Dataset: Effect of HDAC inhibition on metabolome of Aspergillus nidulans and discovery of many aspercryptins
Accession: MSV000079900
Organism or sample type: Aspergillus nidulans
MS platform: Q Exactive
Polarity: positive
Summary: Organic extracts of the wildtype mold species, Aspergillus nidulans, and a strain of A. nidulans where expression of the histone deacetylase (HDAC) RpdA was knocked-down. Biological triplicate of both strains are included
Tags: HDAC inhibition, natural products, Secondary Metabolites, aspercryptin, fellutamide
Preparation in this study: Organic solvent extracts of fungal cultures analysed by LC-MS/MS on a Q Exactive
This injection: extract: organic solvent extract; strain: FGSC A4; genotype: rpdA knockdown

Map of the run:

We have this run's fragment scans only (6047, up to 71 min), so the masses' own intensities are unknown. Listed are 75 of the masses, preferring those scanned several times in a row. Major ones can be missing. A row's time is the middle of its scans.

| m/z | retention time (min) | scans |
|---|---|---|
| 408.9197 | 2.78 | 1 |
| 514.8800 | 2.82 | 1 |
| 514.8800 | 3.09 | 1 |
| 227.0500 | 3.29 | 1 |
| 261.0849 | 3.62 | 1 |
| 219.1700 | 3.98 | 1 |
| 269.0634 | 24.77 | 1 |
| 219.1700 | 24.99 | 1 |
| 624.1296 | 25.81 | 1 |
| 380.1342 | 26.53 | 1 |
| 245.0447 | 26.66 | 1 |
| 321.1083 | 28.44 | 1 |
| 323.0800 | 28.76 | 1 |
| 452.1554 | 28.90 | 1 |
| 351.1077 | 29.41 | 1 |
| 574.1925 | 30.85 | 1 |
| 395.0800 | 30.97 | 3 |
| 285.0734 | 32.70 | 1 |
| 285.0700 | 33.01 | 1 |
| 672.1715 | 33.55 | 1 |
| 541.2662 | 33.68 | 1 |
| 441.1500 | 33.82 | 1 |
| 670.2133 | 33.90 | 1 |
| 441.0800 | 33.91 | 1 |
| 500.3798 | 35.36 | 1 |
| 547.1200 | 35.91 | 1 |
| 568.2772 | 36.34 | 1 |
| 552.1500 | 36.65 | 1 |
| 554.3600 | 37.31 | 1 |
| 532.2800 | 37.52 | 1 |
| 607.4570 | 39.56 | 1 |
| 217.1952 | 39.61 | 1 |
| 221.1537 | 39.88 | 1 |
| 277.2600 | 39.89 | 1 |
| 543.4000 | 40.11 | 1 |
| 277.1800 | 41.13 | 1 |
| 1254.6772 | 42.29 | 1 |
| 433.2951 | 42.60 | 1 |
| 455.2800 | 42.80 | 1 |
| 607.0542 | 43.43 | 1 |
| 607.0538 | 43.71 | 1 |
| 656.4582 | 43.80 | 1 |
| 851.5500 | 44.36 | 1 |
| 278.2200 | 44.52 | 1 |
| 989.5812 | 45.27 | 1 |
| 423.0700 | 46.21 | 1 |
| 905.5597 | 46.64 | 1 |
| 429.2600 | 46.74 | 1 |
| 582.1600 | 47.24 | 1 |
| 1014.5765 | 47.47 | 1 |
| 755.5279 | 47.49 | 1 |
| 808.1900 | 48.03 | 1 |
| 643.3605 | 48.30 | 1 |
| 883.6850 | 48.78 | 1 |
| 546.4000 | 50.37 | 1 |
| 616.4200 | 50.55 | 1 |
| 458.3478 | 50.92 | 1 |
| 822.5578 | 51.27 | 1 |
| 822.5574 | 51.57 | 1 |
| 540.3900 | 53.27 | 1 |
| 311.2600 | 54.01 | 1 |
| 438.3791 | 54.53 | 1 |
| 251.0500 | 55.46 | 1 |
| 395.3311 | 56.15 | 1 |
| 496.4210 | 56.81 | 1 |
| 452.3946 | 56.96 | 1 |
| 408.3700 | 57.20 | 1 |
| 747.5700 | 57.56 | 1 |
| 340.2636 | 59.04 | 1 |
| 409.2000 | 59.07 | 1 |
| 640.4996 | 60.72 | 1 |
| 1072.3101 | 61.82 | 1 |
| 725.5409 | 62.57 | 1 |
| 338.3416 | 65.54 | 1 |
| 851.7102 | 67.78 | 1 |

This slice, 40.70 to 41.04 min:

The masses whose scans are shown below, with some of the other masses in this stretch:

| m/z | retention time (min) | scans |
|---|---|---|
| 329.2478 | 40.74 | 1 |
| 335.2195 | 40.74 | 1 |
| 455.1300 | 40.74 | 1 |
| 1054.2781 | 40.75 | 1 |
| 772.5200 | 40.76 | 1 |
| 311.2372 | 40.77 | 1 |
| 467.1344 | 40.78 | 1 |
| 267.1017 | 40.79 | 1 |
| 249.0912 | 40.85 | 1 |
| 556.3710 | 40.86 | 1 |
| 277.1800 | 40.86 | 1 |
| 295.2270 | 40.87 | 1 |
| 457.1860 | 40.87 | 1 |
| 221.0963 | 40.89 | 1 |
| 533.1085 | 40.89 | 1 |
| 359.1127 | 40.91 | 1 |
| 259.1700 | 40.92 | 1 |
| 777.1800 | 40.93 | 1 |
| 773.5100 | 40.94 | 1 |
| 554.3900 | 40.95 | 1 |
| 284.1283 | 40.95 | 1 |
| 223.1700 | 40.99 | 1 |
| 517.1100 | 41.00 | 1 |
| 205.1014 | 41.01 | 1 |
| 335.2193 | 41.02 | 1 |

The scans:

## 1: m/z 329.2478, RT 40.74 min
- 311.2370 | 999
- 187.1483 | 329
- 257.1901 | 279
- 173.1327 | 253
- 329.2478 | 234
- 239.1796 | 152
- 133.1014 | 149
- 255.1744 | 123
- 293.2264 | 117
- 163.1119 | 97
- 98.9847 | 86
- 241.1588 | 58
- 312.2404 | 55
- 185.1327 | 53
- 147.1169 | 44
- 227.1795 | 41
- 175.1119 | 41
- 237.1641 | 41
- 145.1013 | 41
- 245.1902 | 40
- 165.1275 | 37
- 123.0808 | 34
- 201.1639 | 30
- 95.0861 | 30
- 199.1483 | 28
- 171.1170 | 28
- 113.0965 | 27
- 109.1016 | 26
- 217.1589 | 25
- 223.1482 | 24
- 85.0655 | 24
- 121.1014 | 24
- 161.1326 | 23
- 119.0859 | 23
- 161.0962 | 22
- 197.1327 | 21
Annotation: Composition C22H33O2+; not identified further. Confidence 0.99.
Assigned peaks: 133.1014 = C10H13+; 145.1013 = C11H13+; 147.1169 = C11H15+; 163.1119 = C11H15O+; 173.1327 = C13H17+; 175.1119 = C12H15O+; 185.1327 = C14H17+; 187.1483 = C14H19+; 227.1795 = C17H23+; 239.1796 = C18H23+ loss of C4H10O2; 241.1588 = C17H21O+ loss of C5H12O; 255.1744 = C18H23O+ loss of C4H10O; 257.1901 = C18H25O+ loss of C4H8O; 293.2264 = C22H29+ loss of 2 H2O; 311.2370 = C22H31O+ loss of H2O; 329.2478 = C22H33O2+ precursor

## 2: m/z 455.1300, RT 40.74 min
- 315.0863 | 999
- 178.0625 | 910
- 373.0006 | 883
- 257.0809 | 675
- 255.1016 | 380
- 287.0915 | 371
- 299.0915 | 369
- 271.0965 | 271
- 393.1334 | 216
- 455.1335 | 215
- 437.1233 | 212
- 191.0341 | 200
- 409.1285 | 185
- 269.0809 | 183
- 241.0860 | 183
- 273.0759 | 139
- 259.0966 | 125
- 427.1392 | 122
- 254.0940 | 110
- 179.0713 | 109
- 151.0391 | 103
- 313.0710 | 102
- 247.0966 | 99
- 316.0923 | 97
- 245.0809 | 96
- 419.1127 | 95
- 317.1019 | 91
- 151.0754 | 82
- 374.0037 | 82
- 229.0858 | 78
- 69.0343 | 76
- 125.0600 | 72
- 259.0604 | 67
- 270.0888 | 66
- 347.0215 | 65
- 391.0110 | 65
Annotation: Small ions: 125.0600 C7H9O2+, 69.0343 C4H5O+.

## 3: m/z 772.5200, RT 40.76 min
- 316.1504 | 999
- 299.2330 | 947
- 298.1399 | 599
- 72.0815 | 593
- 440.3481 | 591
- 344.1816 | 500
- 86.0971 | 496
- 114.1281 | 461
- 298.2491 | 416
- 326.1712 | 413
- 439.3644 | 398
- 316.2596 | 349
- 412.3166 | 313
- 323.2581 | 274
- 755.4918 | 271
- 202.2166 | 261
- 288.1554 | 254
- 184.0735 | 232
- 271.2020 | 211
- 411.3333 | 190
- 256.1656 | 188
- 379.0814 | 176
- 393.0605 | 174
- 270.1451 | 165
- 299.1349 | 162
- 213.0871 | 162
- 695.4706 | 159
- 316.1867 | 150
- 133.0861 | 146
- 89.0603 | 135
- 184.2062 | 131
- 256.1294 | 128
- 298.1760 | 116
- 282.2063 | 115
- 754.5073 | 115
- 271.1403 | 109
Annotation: Small ions: 133.0861 C6H13O3+, 114.1281 C7H16N+, 89.0603 C4H9O2+, 86.0971 C5H12N+, 72.0815 C4H10N+.

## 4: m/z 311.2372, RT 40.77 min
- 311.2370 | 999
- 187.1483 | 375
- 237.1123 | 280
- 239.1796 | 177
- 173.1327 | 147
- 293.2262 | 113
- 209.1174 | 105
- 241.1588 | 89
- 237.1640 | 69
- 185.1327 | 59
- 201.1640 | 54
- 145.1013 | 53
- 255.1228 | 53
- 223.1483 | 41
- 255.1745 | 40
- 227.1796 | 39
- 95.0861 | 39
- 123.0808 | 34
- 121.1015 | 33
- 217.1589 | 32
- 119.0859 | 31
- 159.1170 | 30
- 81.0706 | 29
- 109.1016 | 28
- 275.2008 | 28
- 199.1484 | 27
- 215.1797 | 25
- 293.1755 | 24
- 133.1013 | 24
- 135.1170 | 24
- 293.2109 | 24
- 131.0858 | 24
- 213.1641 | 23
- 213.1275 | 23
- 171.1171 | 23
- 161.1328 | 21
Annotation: Composition C22H31O+; not identified further. Confidence 1.00.
Assigned peaks: 81.0706 = C6H9+; 95.0861 = C7H11+; 109.1016 = C8H13+; 119.0859 = C9H11+; 121.1015 = C9H13+; 123.0808 = C8H11O+; 131.0858 = C10H11+; 133.1013 = C10H13+; 135.1170 = C10H15+; 145.1013 = C11H13+; 159.1170 = C12H15+; 161.1328 = C12H17+; 171.1171 = C13H15+; 173.1327 = C13H17+; 185.1327 = C14H17+; 187.1483 = C14H19+; 199.1484 = C15H19+; 201.1640 = C15H21+; 213.1275 = C15H17O+ loss of C7H14; 213.1641 = C16H21+ loss of C6H10O; 215.1797 = C16H23+ loss of C6H8O; 217.1589 = C15H21O+ loss of C7H10; 223.1483 = C17H19+ loss of C5H12O; 227.1796 = C17H23+ loss of C5H8O; 237.1640 = C18H21+ loss of C4H10O; 239.1796 = C18H23+ loss of C4H8O; 241.1588 = C17H21O+ loss of C5H10; 255.1745 = C18H23O+ loss of C4H8; 311.2370 = C22H31O+ precursor

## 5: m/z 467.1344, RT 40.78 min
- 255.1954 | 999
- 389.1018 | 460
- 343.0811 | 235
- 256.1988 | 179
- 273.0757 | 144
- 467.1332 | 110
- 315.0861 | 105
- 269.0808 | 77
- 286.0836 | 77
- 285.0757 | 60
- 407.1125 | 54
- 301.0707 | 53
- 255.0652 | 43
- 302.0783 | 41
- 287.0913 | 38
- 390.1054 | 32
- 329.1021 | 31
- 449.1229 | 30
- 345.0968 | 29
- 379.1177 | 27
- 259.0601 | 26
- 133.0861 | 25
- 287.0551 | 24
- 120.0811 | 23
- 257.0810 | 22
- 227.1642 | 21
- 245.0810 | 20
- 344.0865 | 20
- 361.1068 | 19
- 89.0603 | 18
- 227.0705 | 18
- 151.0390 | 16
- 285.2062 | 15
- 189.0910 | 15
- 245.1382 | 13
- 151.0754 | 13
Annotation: Ranked ion formulas (unconfirmed): C17H27N2O11S+, score 0.18.

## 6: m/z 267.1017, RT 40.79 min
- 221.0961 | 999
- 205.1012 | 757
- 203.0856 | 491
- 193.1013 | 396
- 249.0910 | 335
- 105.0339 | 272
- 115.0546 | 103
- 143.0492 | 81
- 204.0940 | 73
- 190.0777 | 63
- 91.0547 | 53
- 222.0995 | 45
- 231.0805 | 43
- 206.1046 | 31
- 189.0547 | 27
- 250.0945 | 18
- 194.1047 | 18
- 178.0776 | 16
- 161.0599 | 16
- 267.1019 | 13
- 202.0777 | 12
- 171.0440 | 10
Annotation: Composition C17H15O3+; not identified further. Confidence 1.00. Class: Dihydrofurans.
Assigned peaks: 91.0547 = C7H7+; 105.0339 = C7H5O+; 115.0546 = C9H7+; 143.0492 = C10H7O+; 193.1013 = C15H13+ loss of C2H2O3; 203.0856 = C16H11+ loss of CH2O2 + H2O; 205.1012 = C16H13+ loss of CH2O3; 221.0961 = C16H13O+ loss of CH2O2; 231.0805 = C17H11O+ loss of 2 H2O; 249.0910 = C17H13O2+ loss of H2O; 267.1019 = C17H15O3+ precursor

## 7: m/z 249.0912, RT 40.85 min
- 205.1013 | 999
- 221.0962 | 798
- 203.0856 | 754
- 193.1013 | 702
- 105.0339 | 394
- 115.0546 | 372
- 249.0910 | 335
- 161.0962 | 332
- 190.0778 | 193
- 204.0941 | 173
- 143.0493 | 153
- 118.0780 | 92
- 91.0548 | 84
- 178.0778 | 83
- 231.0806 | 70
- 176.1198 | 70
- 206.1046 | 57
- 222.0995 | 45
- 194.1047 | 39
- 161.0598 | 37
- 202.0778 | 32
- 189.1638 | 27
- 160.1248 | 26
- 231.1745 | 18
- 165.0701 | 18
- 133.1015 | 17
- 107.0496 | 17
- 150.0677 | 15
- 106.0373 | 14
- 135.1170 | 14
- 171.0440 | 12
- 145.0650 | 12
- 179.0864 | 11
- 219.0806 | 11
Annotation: Composition C17H13O2+; not identified further. Confidence 0.99.
Assigned peaks: 91.0548 = C7H7+; 105.0339 = C7H5O+; 115.0546 = C9H7+; 143.0493 = C10H7O+; 190.0778 = C15H10+•; 193.1013 = C15H13+ loss of C2O2; 203.0856 = C16H11+ loss of CH2O2; 204.0941 = C16H12+•; 205.1013 = C16H13+ loss of CO2; 221.0962 = C16H13O+ loss of CO; 231.0806 = C17H11O+ loss of H2O; 249.0910 = C17H13O2+ precursor

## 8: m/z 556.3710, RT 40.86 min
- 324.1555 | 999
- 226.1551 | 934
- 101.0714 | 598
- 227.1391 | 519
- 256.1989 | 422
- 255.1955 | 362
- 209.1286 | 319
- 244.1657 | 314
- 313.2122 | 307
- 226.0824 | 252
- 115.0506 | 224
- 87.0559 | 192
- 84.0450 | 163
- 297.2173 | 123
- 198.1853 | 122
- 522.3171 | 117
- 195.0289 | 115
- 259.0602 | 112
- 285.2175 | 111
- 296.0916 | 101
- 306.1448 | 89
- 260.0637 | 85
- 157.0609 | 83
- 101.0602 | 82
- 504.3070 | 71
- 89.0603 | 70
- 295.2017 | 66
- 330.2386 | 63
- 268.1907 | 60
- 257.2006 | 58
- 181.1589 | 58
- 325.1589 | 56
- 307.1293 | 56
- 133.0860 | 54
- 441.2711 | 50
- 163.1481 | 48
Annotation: Ion C27H50N5O7+, likely [M+H]+ of C27H49N5O7; structure open. Confidence 0.91.
Possible structures for C27H49N5O7 [M+H]+ (probability): CCCCCCCCCC(O)CC(=O)NC(CC(N)=O)C(=O)NC(CCC(N)=O)C(=O)NC(C=O)CC(C)C: 46%; CC(C)CC(C=O)NC(=O)C(CCC(N)=O)NC(=O)C(CC(N)=O)NC(=O)CCCCCCCCCCCO: 7%; CCCCCCCCCCC(O)C(=O)NC(CC(N)=O)C(=O)NC(CCC(N)=O)C(=O)NC(C=O)CC(C)C: 5%; something else: 42%
Assigned peaks: 84.0450 = C4H6NO+; 87.0559 = C3H7N2O+; 101.0602 = C5H9O2+; 101.0714 = C4H9N2O+; 115.0506 = C4H7N2O2+; 157.0609 = C6H9N2O3+; 163.1481 = C12H19+; 181.1589 = C12H21O+; 195.0289 = C9H7O5+; 198.1853 = C12H24NO+; 209.1286 = C11H17N2O2+; 226.0824 = C9H12N3O4+; 226.1551 = C11H20N3O2+; 227.1391 = C11H19N2O3+; 244.1657 = C11H22N3O3+; 255.1955 = C15H27O3+; 259.0602 = C14H11O5+; 260.0637 = C7H10N5O6+; 268.1907 = C15H26NO3+; 285.2175 = C15H29N2O3+; 297.2173 = C16H29N2O3+; 324.1555 = C15H22N3O5+; 330.2386 = C16H32N3O4+; 441.2711 = C21H37N4O6+

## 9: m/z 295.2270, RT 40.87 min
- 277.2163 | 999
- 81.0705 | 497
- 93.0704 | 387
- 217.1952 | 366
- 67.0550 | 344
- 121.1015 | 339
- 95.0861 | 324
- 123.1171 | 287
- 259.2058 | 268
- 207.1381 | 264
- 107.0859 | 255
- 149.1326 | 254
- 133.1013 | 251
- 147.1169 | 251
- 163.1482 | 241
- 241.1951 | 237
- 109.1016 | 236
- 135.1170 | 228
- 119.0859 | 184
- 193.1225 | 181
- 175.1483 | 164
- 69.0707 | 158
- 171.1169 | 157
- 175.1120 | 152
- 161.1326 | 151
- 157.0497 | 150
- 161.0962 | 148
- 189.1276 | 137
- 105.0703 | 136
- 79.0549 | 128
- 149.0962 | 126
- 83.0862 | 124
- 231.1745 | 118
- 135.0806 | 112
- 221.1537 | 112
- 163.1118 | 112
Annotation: Composition C18H31O3+; not identified further. Confidence 1.00.
Assigned peaks: 67.0550 = C5H7+; 69.0707 = C5H9+; 79.0549 = C6H7+; 81.0705 = C6H9+; 83.0862 = C6H11+; 93.0704 = C7H9+; 95.0861 = C7H11+; 105.0703 = C8H9+; 107.0859 = C8H11+; 109.1016 = C8H13+; 119.0859 = C9H11+; 121.1015 = C9H13+; 123.1171 = C9H15+; 133.1013 = C10H13+; 135.0806 = C9H11O+; 135.1170 = C10H15+; 147.1169 = C11H15+; 149.0962 = C10H13O+; 149.1326 = C11H17+; 161.0962 = C11H13O+; 161.1326 = C12H17+; 163.1118 = C11H15O+; 163.1482 = C12H19+; 175.1483 = C13H19+; 193.1225 = C12H17O2+; 207.1381 = C13H19O2+ loss of C5H12O; 217.1952 = C16H25+ loss of C2H6O3; 221.1537 = C14H21O2+ loss of C4H10O; 231.1745 = C16H23O+; 241.1951 = C18H25+ loss of 3 H2O; 259.2058 = C18H27O+ loss of 2 H2O; 277.2163 = C18H29O2+ loss of H2O

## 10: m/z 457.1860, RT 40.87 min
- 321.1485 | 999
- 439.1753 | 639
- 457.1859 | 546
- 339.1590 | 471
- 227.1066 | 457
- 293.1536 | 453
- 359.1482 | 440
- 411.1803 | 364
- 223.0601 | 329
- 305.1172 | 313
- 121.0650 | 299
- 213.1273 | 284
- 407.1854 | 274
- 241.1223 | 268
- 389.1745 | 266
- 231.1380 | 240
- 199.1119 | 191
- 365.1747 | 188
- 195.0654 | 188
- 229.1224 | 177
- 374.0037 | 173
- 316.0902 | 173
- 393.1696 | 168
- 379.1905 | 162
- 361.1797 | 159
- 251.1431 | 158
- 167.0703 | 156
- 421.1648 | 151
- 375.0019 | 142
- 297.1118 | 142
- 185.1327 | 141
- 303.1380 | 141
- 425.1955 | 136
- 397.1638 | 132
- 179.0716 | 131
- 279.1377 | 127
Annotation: Composition C25H29O8+; not identified further. Confidence 1.00.
Assigned peaks: 121.0650 = C8H9O+; 167.0703 = C9H11O3+; 179.0716 = C10H11O3+; 185.1327 = C14H17+; 195.0654 = C10H11O4+; 199.1119 = C14H15O+; 213.1273 = C15H17O+; 223.0601 = C11H11O5+; 227.1066 = C15H15O2+; 229.1224 = C15H17O2+; 231.1380 = C15H19O2+; 241.1223 = C16H17O2+; 251.1431 = C18H19O+; 293.1536 = C20H21O2+; 303.1380 = C21H19O2+; 305.1172 = C20H17O3+; 321.1485 = C21H21O3+; 339.1590 = C21H23O4+; 365.1747 = C23H25O4+ loss of C2H4O4; 379.1905 = C24H27O4+ loss of CH2O4; 393.1696 = C24H25O5+ loss of CH2O2 + H2O; 411.1803 = C24H27O6+ loss of CH2O2; 421.1648 = C25H25O6+ loss of 2 H2O; 439.1753 = C25H27O7+ loss of H2O; 457.1859 = C25H29O8+ precursor

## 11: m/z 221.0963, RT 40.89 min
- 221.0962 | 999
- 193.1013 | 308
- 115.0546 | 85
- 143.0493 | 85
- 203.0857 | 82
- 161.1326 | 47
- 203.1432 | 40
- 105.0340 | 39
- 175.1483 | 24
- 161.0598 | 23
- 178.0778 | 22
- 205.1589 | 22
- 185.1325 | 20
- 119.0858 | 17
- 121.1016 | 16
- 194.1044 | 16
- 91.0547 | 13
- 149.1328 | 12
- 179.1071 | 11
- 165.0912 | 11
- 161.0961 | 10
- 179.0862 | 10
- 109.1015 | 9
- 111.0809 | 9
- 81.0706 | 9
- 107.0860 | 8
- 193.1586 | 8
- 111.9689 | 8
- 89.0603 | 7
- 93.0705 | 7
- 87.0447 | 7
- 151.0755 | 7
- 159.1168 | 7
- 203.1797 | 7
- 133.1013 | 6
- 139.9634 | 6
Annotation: Composition C16H13O+; not identified further. Confidence 1.00.
Assigned peaks: 91.0547 = C7H7+; 105.0340 = C7H5O+; 115.0546 = C9H7+; 143.0493 = C10H7O+ loss of C6H6; 193.1013 = C15H13+ loss of CO; 203.0857 = C16H11+ loss of H2O; 221.0962 = C16H13O+ precursor

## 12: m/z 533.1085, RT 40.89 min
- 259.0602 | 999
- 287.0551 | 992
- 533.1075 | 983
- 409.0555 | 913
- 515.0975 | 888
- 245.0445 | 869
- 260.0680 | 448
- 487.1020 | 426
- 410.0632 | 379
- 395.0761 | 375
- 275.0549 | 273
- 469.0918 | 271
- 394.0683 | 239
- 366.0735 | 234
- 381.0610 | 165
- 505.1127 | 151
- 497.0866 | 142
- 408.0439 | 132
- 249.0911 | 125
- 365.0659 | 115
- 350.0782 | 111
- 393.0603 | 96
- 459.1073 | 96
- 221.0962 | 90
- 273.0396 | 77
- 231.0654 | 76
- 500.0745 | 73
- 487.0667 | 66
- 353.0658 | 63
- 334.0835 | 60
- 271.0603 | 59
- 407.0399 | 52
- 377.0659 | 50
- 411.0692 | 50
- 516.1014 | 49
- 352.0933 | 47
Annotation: Ion C28H21O11+, likely [M+H]+ of C28H20O11; structure open. Confidence 0.98.
Possible structures for C28H20O11 [M+H]+ (probability): CC1CC(=O)c2c(cc3c(-c4c(O)cc(O)c5c(O)c6c(=O)cc(CO)oc6cc45)c(O)cc(O)c3c2O)O1: 17%; something else: 83%
Assigned peaks: 221.0962 = C16H13O+; 231.0654 = C13H11O4+; 245.0445 = C13H9O5+; 249.0911 = C17H13O2+; 259.0602 = C14H11O5+; 260.0680 = C14H12O5+•; 271.0603 = C15H11O5+; 273.0396 = C14H9O6+; 275.0549 = C14H11O6+; 287.0551 = C15H11O6+; 353.0658 = C19H13O7+; 365.0659 = C20H13O7+; 366.0735 = C20H14O7+•; 377.0659 = C21H13O7+; 381.0610 = C20H13O8+; 394.0683 = C21H14O8+•; 395.0761 = C21H15O8+; 407.0399 = C21H11O9+; 409.0555 = C21H13O9+; 410.0632 = C21H14O9+•; 459.1073 = C26H19O8+ loss of C2H2O3; 469.0918 = C27H17O8+ loss of CH2O2 + H2O; 487.0667 = C26H15O10+ loss of C2H6O; 497.0866 = C28H17O9+ loss of 2 H2O; 515.0975 = C28H19O10+ loss of H2O; 533.1075 = C28H21O11+ precursor

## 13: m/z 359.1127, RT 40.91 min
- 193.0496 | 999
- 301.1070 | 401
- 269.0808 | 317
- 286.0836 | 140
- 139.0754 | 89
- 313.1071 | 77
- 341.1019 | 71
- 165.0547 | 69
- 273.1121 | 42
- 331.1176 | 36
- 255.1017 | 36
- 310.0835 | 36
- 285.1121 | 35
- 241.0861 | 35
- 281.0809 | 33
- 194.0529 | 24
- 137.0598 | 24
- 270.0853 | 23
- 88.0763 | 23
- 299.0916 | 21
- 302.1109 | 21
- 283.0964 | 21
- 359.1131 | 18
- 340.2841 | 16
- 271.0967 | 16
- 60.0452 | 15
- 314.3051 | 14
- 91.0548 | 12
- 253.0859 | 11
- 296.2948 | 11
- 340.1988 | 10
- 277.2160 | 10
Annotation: Ion C19H19O7+, likely [M+H]+ of C19H18O7; structure open. Confidence 0.85.
Assigned peaks: 139.0754 = C8H11O2+; 165.0547 = C9H9O3+; 193.0496 = C10H9O4+; 269.0808 = C16H13O4+ loss of C3H6O3; 273.1121 = C16H17O4+ loss of C3H2O3; 286.0836 = C16H14O5+•; 301.1070 = C17H17O5+ loss of C2H2O2; 313.1071 = C18H17O5+ loss of CH2O2; 341.1019 = C19H17O6+ loss of H2O; 359.1131 = C19H19O7+ precursor

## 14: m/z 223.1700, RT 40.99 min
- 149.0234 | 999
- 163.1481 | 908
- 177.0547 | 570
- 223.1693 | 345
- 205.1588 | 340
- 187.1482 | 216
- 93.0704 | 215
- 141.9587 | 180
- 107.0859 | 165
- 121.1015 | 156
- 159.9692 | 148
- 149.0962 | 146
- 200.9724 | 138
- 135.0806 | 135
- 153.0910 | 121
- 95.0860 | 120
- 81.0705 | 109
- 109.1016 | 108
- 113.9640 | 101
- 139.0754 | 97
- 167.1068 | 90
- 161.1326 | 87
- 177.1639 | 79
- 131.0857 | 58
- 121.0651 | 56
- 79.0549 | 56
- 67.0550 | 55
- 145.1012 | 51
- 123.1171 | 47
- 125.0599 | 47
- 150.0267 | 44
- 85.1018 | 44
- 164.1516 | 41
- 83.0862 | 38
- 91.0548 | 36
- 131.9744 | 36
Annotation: Ion formula probably C14H23O2+. The call may need more than this one scan. Confidence 0.58.
Assigned peaks: 67.0550 = C5H7+; 79.0549 = C6H7+; 81.0705 = C6H9+; 85.1018 = C6H13+; 93.0704 = C7H9+; 95.0860 = C7H11+; 107.0859 = C8H11+; 109.1016 = C8H13+; 121.0651 = C8H9O+; 121.1015 = C9H13+; 123.1171 = C9H15+; 125.0599 = C7H9O2+ loss of C7H14; 135.0806 = C9H11O+ loss of C5H12O; 139.0754 = C8H11O2+ loss of C6H12; 145.1012 = C11H13+; 149.0962 = C10H13O+ loss of C4H10O; 153.0910 = C9H13O2+ loss of C5H10; 161.1326 = C12H17+ loss of C2H6O2; 163.1481 = C12H19+ loss of C2H4O2; 167.1068 = C10H15O2+ loss of C4H8; 177.1639 = C13H21+ loss of CH2O2; 187.1482 = C14H19+ loss of 2 H2O; 205.1588 = C14H21O+ loss of H2O; 223.1693 = C14H23O2+ precursor

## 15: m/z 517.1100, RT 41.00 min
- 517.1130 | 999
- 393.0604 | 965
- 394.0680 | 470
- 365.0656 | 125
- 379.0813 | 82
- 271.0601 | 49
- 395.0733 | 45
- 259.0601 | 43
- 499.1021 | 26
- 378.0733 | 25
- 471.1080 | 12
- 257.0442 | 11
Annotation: Ranked ion formulas (unconfirmed): C15H27N4O12P2+, score 0.34.

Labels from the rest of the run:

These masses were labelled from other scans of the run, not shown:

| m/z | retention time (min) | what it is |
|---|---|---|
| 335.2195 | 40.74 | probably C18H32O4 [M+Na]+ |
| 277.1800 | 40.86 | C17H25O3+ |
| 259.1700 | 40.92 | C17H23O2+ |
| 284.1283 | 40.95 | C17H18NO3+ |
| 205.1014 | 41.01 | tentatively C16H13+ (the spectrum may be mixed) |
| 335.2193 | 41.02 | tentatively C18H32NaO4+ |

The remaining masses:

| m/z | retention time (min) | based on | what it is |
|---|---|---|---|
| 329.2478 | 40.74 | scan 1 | C22H33O2+ |
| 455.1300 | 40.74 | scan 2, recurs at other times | unknown (perhaps background, or a peak's tail) |
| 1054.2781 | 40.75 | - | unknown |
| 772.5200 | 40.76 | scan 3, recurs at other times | unknown (perhaps background, or a peak's tail) |
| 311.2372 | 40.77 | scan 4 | C22H31O+ |
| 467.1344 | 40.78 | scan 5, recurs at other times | unknown (perhaps background, or a peak's tail) |
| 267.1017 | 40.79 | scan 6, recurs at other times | C17H15O3+ (perhaps background, or a peak's tail) |
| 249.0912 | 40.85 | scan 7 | C17H13O2+ |
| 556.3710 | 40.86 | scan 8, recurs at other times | probably C27H49N5O7 [M+H]+ (perhaps background, or a peak's tail) |
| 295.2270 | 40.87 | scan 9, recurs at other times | C18H31O3+ (perhaps background, or a peak's tail) |
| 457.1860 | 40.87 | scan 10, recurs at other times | C25H29O8+ (perhaps background, or a peak's tail) |
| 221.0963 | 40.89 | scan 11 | C16H13O+ |
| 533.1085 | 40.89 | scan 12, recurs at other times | probably C28H20O11 [M+H]+ (perhaps background, or a peak's tail) |
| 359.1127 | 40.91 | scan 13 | probably C19H18O7 [M+H]+ |
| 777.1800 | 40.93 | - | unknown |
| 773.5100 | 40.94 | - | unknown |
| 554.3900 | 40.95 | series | likely an ethoxylated polymer, one of a series with steps of C2H4O |
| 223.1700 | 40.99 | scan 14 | tentatively C14H23O2+ |
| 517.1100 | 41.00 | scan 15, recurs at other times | unknown (perhaps background, or a peak's tail) |